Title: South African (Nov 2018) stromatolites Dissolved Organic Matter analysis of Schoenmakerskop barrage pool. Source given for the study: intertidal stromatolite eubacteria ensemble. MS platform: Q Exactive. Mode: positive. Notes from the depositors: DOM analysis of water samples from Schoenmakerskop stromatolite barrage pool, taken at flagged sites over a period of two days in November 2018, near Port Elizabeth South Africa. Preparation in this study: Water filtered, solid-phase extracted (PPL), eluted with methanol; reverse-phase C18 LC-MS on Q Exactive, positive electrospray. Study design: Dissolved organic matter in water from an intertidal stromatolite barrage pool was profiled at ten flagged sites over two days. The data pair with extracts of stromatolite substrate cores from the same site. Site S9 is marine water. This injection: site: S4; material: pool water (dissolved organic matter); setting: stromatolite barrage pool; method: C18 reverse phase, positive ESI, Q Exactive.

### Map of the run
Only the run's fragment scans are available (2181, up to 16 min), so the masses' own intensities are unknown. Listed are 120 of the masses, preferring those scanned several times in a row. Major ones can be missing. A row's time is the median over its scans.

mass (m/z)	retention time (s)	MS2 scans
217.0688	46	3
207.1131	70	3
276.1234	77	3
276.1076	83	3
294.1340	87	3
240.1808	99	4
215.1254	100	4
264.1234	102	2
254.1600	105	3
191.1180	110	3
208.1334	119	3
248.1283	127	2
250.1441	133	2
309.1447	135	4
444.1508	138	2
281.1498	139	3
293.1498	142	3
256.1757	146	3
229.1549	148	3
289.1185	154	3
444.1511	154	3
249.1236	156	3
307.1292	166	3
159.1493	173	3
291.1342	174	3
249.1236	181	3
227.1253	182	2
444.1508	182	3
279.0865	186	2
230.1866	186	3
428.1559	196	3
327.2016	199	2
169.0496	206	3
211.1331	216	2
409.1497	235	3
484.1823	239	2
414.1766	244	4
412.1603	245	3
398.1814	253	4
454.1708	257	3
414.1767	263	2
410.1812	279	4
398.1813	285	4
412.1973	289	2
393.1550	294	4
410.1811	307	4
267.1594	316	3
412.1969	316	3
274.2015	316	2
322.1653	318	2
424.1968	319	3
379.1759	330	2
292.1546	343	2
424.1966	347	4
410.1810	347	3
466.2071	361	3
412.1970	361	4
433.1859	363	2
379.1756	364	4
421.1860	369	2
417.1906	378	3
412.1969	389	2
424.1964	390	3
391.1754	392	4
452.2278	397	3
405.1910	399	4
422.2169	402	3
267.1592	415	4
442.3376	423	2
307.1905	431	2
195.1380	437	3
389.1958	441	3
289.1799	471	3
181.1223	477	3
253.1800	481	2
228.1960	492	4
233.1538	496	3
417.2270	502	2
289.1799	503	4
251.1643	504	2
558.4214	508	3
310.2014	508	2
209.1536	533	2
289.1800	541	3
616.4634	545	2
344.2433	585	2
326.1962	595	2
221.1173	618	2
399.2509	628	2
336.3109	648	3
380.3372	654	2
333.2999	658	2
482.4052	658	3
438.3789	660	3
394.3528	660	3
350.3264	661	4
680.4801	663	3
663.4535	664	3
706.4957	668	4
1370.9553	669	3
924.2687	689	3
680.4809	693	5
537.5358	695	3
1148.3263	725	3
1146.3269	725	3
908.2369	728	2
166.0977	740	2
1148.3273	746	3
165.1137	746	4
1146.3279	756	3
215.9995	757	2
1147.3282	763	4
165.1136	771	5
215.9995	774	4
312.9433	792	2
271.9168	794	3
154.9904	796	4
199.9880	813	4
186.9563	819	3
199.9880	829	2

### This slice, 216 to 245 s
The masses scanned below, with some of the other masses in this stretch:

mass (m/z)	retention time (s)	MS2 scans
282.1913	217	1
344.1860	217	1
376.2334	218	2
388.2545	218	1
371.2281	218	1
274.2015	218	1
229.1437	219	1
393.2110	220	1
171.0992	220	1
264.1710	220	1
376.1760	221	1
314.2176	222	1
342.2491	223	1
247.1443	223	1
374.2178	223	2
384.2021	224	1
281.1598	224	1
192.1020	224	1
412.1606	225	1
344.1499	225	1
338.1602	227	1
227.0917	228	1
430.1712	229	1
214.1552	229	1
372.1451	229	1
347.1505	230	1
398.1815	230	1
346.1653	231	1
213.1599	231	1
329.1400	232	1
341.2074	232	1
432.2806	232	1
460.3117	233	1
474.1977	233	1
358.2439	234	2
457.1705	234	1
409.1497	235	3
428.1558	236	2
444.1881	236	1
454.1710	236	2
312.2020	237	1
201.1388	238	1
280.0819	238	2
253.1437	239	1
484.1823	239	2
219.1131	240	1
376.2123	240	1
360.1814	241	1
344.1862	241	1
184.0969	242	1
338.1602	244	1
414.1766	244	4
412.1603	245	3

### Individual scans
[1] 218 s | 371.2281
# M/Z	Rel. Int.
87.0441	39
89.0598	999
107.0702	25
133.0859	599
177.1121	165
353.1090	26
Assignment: Best structure, with high confidence: Octaethylene glycol, OCCOCCOCCOCCOCCOCCOCCOCCO (C16H34O9, [M+H]+). Confidence 0.92.
Peak assignments: 89.0598 C4H9O2+ (*CCOCCO); 177.1121 C8H17O4+ (*CCOCCOCCOCCO)
Possible structures for C16H34O9 [M+H]+ (probability): Octaethylene glycol, OCCOCCOCCOCCOCCOCCOCCOCCO (0.92); other (0.08)

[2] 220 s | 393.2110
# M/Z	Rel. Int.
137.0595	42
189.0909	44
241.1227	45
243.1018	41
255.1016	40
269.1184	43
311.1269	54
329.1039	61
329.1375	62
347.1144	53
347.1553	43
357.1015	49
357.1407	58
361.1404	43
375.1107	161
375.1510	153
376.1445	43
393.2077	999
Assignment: Comes out with scan 1, and the two masses fit one molecule, C16H34O9, as [M+H]+ there and [M+Na]+ here. So this ion is probably C16H34NaO9+.

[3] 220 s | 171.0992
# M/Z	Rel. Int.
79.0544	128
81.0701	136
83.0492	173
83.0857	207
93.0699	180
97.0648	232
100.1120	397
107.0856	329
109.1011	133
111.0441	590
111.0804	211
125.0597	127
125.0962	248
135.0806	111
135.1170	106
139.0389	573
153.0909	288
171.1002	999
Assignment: Ion formula C7H16NaO3+; adduct and structure open. This ion alone may not settle the call.

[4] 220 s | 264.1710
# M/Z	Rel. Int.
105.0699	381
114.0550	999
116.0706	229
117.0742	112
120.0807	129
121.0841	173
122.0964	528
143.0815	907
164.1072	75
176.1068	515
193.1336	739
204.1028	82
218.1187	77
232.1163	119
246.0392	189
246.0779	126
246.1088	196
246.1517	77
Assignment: Tentative formulas, best first: C14H22N3O2+, score 0.87. Assuming C14H22N3O2+: assigned ions: 204.1028 C12H14NO2+, 193.1336 C11H17N2O+, 176.1068 C11H14NO+, 164.1072 C10H14NO+, 143.0815 C6H11N2O2+, 122.0964 C8H12N+, 120.0807 C8H10N+, 116.0706 C5H10NO2+, 114.0550 C5H8NO2+, 105.0699 C8H9+. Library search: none.

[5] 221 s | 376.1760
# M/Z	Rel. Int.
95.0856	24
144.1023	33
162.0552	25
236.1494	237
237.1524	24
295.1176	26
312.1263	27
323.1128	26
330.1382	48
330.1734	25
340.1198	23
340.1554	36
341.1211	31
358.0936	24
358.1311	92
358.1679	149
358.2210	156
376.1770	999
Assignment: Neutral losses: 2 H2O to 340.1554. By mass alone: 144.1023 C7H14NO2+, 95.0856 C7H11+. No confident formula. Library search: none.

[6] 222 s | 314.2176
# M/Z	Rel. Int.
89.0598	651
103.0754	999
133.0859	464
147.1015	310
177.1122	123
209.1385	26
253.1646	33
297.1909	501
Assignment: Likely hexaethylene glycol monomethyl ether, COCCOCCOCCOCCOCCOCCO (C13H28O7, [M+NH4]+). Confidence 0.80. Likely class: Organooxygen compounds.
Peak assignments: 89.0598 C4H9O2+; 103.0754 C5H11O2+ (*CCOCCOC); 147.1015 C7H15O3+ (*CCOCCOCCOC); 297.1909 C13H29O7+ (loss of NH3)
Possible structures for C13H28O7 [M+NH4]+ (probability): hexaethylene glycol monomethyl ether, COCCOCCOCCOCCOCCOCCO (0.80); other (0.20)

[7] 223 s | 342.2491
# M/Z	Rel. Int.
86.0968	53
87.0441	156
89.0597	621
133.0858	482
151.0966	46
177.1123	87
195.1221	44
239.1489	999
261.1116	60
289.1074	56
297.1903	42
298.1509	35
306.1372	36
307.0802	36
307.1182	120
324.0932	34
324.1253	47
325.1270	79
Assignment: Ion C15H36NO7+, likely [M+NH4]+ of C15H32O7; structure open. Confidence 0.77.
Peak assignments: 87.0441 C4H7O2+; 89.0597 C4H9O2+; 151.0966 C6H15O4+; 177.1123 C8H17O4+; 195.1221 C8H19O5+; 239.1489 C10H23O6+; 297.1903 C13H29O7+ (loss of C2H7N)

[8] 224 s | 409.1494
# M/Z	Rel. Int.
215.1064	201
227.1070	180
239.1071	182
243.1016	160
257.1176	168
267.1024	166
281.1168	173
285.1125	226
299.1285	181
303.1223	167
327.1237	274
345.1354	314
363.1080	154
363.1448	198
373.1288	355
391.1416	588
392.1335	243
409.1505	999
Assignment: Ion formula C20H25O9+; adduct and structure open. Confidence 1.00.
Peak assignments: 215.1064 C14H15O2+; 227.1070 C15H15O2+; 239.1071 C16H15O2+; 243.1016 C15H15O3+; 257.1176 C16H17O3+; 267.1024 C17H15O3+; 281.1168 C18H17O3+; 285.1125 C17H17O4+; 299.1285 C18H19O4+; 303.1223 C17H19O5+; 363.1080 C18H19O8+ (loss of C2H6O); 363.1448 C19H23O7+ (loss of CH2O2); 373.1288 C20H21O7+ (loss of 2 H2O); 409.1505 C20H25O9+ precursor

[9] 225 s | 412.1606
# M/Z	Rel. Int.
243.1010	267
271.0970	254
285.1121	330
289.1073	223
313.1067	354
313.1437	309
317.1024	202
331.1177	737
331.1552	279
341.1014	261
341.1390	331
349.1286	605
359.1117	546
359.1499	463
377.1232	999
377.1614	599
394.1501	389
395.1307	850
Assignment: Ion formula C19H26NO9+; adduct and structure open. Confidence 0.99.
Peak assignments: 243.1010 C15H15O3+; 271.0970 C16H15O4+; 285.1121 C17H17O4+; 289.1073 C16H17O5+; 313.1067 C18H17O5+; 317.1024 C17H17O6+; 331.1177 C18H19O6+; 341.1014 C19H17O6+; 349.1286 C18H21O7+ (loss of CH5NO2); 359.1117 C19H19O7+ (loss of 2 H2O + NH3); 377.1232 C19H21O8+ (loss of H2O + NH3); 394.1501 C19H24NO8+ (loss of H2O)

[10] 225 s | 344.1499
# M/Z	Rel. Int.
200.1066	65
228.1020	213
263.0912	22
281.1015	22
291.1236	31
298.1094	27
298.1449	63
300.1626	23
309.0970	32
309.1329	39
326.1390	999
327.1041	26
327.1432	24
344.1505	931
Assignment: Best ion formula, uncertain: C19H22NO5+. Confidence 0.53.
Peak assignments: 200.1066 C13H14NO+; 228.1020 C14H14NO2+; 326.1390 C19H20NO4+ (loss of H2O); 344.1505 C19H22NO5+ precursor

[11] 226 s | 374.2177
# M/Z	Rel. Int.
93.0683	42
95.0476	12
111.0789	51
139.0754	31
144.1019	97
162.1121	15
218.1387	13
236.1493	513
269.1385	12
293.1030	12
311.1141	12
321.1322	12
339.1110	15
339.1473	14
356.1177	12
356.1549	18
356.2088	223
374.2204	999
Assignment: By mass alone: 144.1019 C7H14NO2+, 139.0754 C8H11O2+. No confident formula. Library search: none.

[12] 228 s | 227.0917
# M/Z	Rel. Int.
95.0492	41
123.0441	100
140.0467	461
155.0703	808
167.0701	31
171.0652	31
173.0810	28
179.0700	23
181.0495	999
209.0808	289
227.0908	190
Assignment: [M+H]+ of C11H14O5; a weak lead is COc1cc(C(=O)CCO)cc(OC)c1O or something close to it. Confidence 0.50. Likely class: Organooxygen compounds.
Peak assignments: 95.0492 C6H7O+; 123.0441 C7H7O2+; 140.0467 C7H8O3+•; 155.0703 C8H11O3+ (loss of C3H4O2); 181.0495 C9H9O4+ (loss of C2H6O); 209.0808 C11H13O4+ (loss of H2O); 227.0908 C11H15O5+ precursor
Possible structures for C11H14O5 [M+H]+ (probability): COc1cc(C(=O)CCO)cc(OC)c1O (0.40); other (0.60)

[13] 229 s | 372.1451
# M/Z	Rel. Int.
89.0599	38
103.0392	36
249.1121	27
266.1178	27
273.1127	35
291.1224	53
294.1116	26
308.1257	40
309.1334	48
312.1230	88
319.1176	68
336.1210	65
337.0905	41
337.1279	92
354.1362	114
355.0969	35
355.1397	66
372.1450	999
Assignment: Ion C20H22NO6+, likely [M+H]+ of C20H21NO6; structure open. Confidence 0.81.
Peak assignments: 89.0599 C4H9O2+; 103.0392 C4H7O3+; 249.1121 C14H17O4+; 266.1178 C17H16NO2+; 273.1127 C16H17O4+ (loss of C4H5NO2); 291.1224 C16H19O5+ (loss of C4H3NO); 294.1116 C18H16NO3+ (loss of C2H6O3); 308.1257 C16H20O6+•; 312.1230 C18H18NO4+ (loss of C2H4O2); 319.1176 C17H19O6+ (loss of C3H3N); 372.1450 C20H22NO6+ precursor

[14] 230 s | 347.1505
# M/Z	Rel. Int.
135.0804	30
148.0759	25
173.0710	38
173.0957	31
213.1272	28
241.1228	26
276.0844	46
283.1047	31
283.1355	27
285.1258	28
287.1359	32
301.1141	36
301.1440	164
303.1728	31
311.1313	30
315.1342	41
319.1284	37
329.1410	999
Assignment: Best ion formula, uncertain: C19H23O6+. Possibly formed in the source.

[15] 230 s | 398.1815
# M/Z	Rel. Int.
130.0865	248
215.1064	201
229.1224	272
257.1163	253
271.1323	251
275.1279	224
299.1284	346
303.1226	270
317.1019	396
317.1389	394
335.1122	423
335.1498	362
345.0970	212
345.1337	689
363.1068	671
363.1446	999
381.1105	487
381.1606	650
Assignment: Ion formula C19H28NO8+; adduct and structure open. Confidence 1.00.
Peak assignments: 215.1064 C14H15O2+; 229.1224 C15H17O2+; 257.1163 C16H17O3+; 271.1323 C17H19O3+; 275.1279 C16H19O4+; 299.1284 C18H19O4+; 303.1226 C17H19O5+; 317.1019 C17H17O6+; 317.1389 C18H21O5+; 335.1122 C17H19O7+; 335.1498 C18H23O6+ (loss of CH5NO2); 345.1337 C19H21O6+ (loss of 2 H2O + NH3); 363.1446 C19H23O7+ (loss of H2O + NH3)

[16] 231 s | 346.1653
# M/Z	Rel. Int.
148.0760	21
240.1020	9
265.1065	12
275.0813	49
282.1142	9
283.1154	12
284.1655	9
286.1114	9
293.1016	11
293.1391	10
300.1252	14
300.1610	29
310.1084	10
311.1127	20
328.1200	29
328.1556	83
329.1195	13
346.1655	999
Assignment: Neutral losses: H2O to 328.1556. No confident formula. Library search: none.

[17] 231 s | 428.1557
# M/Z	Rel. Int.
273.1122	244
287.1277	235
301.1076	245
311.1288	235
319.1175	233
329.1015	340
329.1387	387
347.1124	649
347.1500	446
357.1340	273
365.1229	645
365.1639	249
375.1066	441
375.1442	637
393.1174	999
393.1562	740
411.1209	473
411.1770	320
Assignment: Ion C19H26NO10+, likely [M+NH4]+ of C19H22O10; structure open. Confidence 0.87.
Peak assignments: 273.1122 C16H17O4+; 287.1277 C17H19O4+; 301.1076 C17H17O5+; 319.1175 C17H19O6+; 329.1015 C18H17O6+; 347.1124 C18H19O7+; 365.1229 C18H21O8+ (loss of CH5NO2); 375.1066 C19H19O8+ (loss of 2 H2O + NH3); 393.1174 C19H21O9+ (loss of H2O + NH3)

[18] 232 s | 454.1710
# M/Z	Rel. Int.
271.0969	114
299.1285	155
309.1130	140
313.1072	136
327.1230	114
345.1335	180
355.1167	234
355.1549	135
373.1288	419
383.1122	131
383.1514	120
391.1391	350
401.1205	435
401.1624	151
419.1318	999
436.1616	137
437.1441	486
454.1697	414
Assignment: Ion C21H28NO10+, likely [M+NH4]+ of C21H24O10; structure open. A better scan would help confirm this. Confidence 0.91.
Peak assignments: 271.0969 C16H15O4+; 299.1285 C18H19O4+; 309.1130 C19H17O4+; 313.1072 C18H17O5+; 327.1230 C19H19O5+; 345.1335 C19H21O6+; 355.1167 C20H19O6+; 373.1288 C20H21O7+; 383.1122 C21H19O7+; 391.1391 C20H23O8+ (loss of CH5NO2); 437.1441 C21H25O10+ (loss of NH3); 454.1697 C21H28NO10+ precursor

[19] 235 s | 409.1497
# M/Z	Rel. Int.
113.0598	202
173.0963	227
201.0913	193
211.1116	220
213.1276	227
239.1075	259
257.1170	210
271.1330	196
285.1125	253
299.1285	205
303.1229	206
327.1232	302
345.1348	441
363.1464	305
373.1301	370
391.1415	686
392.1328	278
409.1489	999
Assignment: Ion C20H25O9+, likely [M+H]+ of C20H24O9; structure open. Confidence 0.91.
Peak assignments: 113.0598 C6H9O2+; 173.0963 C12H13O+; 201.0913 C13H13O2+; 211.1116 C15H15O+; 213.1276 C15H17O+; 239.1075 C16H15O2+; 257.1170 C16H17O3+; 271.1330 C17H19O3+; 285.1125 C17H17O4+; 299.1285 C18H19O4+; 303.1229 C17H19O5+; 327.1232 C19H19O5+; 409.1489 C20H25O9+ precursor
Possible structures for C20H24O9 [M+H]+ (probability): CC1=CC(=O)C(O)C2(C)C1CC1OC(=O)C(O)C3(O)C(C)C4(O)C(=O)OCC13C42 (0.07); CC1C(=O)OC2C(O)C34C5CC(C(C)(C)C)C36CC(=O)OC6OC4(C(=O)O5)C12O (0.06); CC1C(=O)OC2CC34C5OC(=O)C3(OC3OC(=O)C(O)C34C(C(C)(C)C)C5O)C21 (0.03); CC1C(=O)OC2C(O)C34C5CC(C(C)(C)C)C36C(OC3OC36)OC4(C(=O)O5)C12O (0.03); other (0.81)

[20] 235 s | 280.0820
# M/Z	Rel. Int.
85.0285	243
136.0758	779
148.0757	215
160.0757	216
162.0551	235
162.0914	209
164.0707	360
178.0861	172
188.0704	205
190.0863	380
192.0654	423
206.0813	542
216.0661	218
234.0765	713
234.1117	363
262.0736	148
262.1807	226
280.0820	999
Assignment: Ion formula C13H14NO6+; adduct and structure open. Confidence 1.00.
Peak assignments: 85.0285 C4H5O2+; 136.0758 C8H10NO+; 148.0757 C9H10NO+; 160.0757 C10H10NO+; 162.0551 C9H8NO2+; 162.0914 C10H12NO+; 164.0707 C9H10NO2+; 178.0861 C10H12NO2+; 188.0704 C11H10NO2+ (loss of C2H4O4); 190.0863 C11H12NO2+ (loss of C2H2O4); 192.0654 C10H10NO3+ (loss of C3H4O3); 206.0813 C11H12NO3+ (loss of C2H2O3); 216.0661 C12H10NO3+ (loss of CH2O2 + H2O); 234.0765 C12H12NO4+ (loss of CH2O2); 280.0820 C13H14NO6+ precursor

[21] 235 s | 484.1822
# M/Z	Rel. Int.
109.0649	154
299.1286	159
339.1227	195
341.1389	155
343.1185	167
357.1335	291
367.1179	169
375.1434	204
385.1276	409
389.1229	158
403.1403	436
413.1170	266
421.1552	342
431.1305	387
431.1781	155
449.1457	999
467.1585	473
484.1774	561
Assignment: Neutral losses: H2O + NH3 to 449.1457. By mass alone: 109.0649 C7H9O+. No confident formula. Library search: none.

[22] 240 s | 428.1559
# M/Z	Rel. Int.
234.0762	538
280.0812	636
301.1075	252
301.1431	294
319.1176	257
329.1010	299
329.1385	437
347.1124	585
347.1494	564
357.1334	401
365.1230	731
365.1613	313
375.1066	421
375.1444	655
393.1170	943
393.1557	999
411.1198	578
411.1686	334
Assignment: Best ion formula, uncertain: C19H26NO10+. Confidence 0.82.
Peak assignments: 234.0762 C12H12NO4+; 280.0812 C13H14NO6+; 301.1075 C17H17O5+; 301.1431 C18H21O4+; 319.1176 C17H19O6+; 329.1010 C18H17O6+; 347.1124 C18H19O7+; 365.1230 C18H21O8+ (loss of CH5NO2); 375.1066 C19H19O8+ (loss of 2 H2O + NH3); 393.1170 C19H21O9+ (loss of H2O + NH3)

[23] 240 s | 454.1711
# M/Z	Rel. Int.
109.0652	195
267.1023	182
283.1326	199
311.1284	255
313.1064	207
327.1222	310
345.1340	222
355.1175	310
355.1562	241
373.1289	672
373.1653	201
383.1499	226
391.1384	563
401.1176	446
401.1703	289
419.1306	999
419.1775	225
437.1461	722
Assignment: Ion C21H28NO10+, likely [M+NH4]+ of C21H24O10; structure open. A better scan would help confirm this. Confidence 0.92.
Peak assignments: 109.0652 C7H9O+; 283.1326 C18H19O3+; 311.1284 C19H19O4+; 313.1064 C18H17O5+; 327.1222 C19H19O5+; 345.1340 C19H21O6+; 355.1175 C20H19O6+; 373.1289 C20H21O7+; 391.1384 C20H23O8+ (loss of CH5NO2)

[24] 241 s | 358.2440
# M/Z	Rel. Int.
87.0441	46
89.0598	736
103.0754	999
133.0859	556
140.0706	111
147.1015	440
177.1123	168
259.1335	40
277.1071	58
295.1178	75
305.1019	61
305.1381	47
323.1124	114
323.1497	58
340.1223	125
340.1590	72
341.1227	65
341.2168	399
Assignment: [M+NH4]+ of C15H32O8; a weak lead is COCCOCCOCCOCCOCCOCCOCCO or something close to it. Confidence 0.51. Likely class: Organooxygen compounds.
Peak assignments: 87.0441 C4H7O2+; 89.0598 C4H9O2+; 103.0754 C5H11O2+; 147.1015 C7H15O3+; 177.1123 C8H17O4+; 341.2168 C15H33O8+ (loss of NH3)
Possible structures for C15H32O8 [M+NH4]+ (probability): COCCOCCOCCOCCOCCOCCOCCO (0.40); other (0.60)

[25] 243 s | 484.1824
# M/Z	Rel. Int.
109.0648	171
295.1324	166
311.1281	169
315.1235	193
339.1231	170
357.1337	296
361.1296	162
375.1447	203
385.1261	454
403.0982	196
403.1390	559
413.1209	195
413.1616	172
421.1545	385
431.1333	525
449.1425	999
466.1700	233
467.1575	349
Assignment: By mass alone: 109.0648 C7H9O+. No confident formula. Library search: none.

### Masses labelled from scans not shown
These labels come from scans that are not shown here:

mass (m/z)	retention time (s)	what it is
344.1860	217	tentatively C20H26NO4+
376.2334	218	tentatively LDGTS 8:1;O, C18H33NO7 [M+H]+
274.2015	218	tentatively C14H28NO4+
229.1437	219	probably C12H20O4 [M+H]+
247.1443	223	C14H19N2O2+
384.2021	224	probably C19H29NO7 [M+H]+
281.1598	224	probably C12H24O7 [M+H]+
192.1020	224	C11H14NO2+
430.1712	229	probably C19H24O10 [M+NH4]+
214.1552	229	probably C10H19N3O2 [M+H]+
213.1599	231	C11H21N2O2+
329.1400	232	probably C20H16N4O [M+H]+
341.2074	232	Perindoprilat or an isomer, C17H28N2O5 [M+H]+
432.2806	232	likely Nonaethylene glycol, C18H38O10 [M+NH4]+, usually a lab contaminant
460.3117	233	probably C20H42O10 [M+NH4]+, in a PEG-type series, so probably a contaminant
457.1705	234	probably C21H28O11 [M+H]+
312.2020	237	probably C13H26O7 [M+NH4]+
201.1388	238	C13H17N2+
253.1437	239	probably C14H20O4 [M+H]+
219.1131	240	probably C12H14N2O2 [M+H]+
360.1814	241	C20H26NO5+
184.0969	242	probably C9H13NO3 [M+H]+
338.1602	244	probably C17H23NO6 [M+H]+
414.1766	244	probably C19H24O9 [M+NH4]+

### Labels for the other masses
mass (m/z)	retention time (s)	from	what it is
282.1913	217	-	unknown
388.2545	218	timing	probably [M+NH4]+ of the molecule that gives 371.2281 (Octaethylene glycol), usually a lab contaminant
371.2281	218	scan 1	Octaethylene glycol, C16H34O9 [M+H]+, usually a lab contaminant
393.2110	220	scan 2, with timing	probably [M+Na]+ of the molecule that gives 371.2281 (Octaethylene glycol), usually a lab contaminant
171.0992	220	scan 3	probably C7H16NaO3+
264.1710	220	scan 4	unknown
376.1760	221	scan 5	unknown
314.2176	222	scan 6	likely hexaethylene glycol monomethyl ether, C13H28O7 [M+NH4]+, usually a lab contaminant
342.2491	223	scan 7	probably C15H32O7 [M+NH4]+
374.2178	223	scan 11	unknown
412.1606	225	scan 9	C19H26NO9+
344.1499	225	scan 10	tentatively C19H22NO5+
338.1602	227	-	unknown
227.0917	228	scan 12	tentatively COc1cc(C(=O)CCO)cc(OC)c1O or an isomer, C11H14O5 [M+H]+
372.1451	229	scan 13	probably C20H21NO6 [M+H]+
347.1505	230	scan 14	tentatively C19H23O6+
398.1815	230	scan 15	C19H28NO8+
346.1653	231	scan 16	unknown
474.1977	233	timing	probably [M+NH4]+ of the molecule that gives 457.1705 (C21H28O11)
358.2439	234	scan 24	tentatively COCCOCCOCCOCCOCCOCCOCCO or an isomer, C15H32O8 [M+NH4]+, usually a lab contaminant
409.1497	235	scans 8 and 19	probably C20H24O9 [M+H]+
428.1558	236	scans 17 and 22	probably C19H22O10 [M+NH4]+
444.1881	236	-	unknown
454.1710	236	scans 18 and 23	probably C21H24O10 [M+NH4]+
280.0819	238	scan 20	C13H14NO6+
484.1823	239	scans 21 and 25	unknown
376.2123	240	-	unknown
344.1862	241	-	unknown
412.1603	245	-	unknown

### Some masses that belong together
- At 218 s, 3 masses probably come from one molecule, Octaethylene glycol (C16H34O9), usually a lab contaminant: 371.2281 [M+H]+, 393.2110 [M+Na]+ and 388.2545 [M+NH4]+.
- At 234 s, 2 masses probably come from one molecule, C21H28O11: 457.1705 [M+H]+ and 474.1977 [M+NH4]+.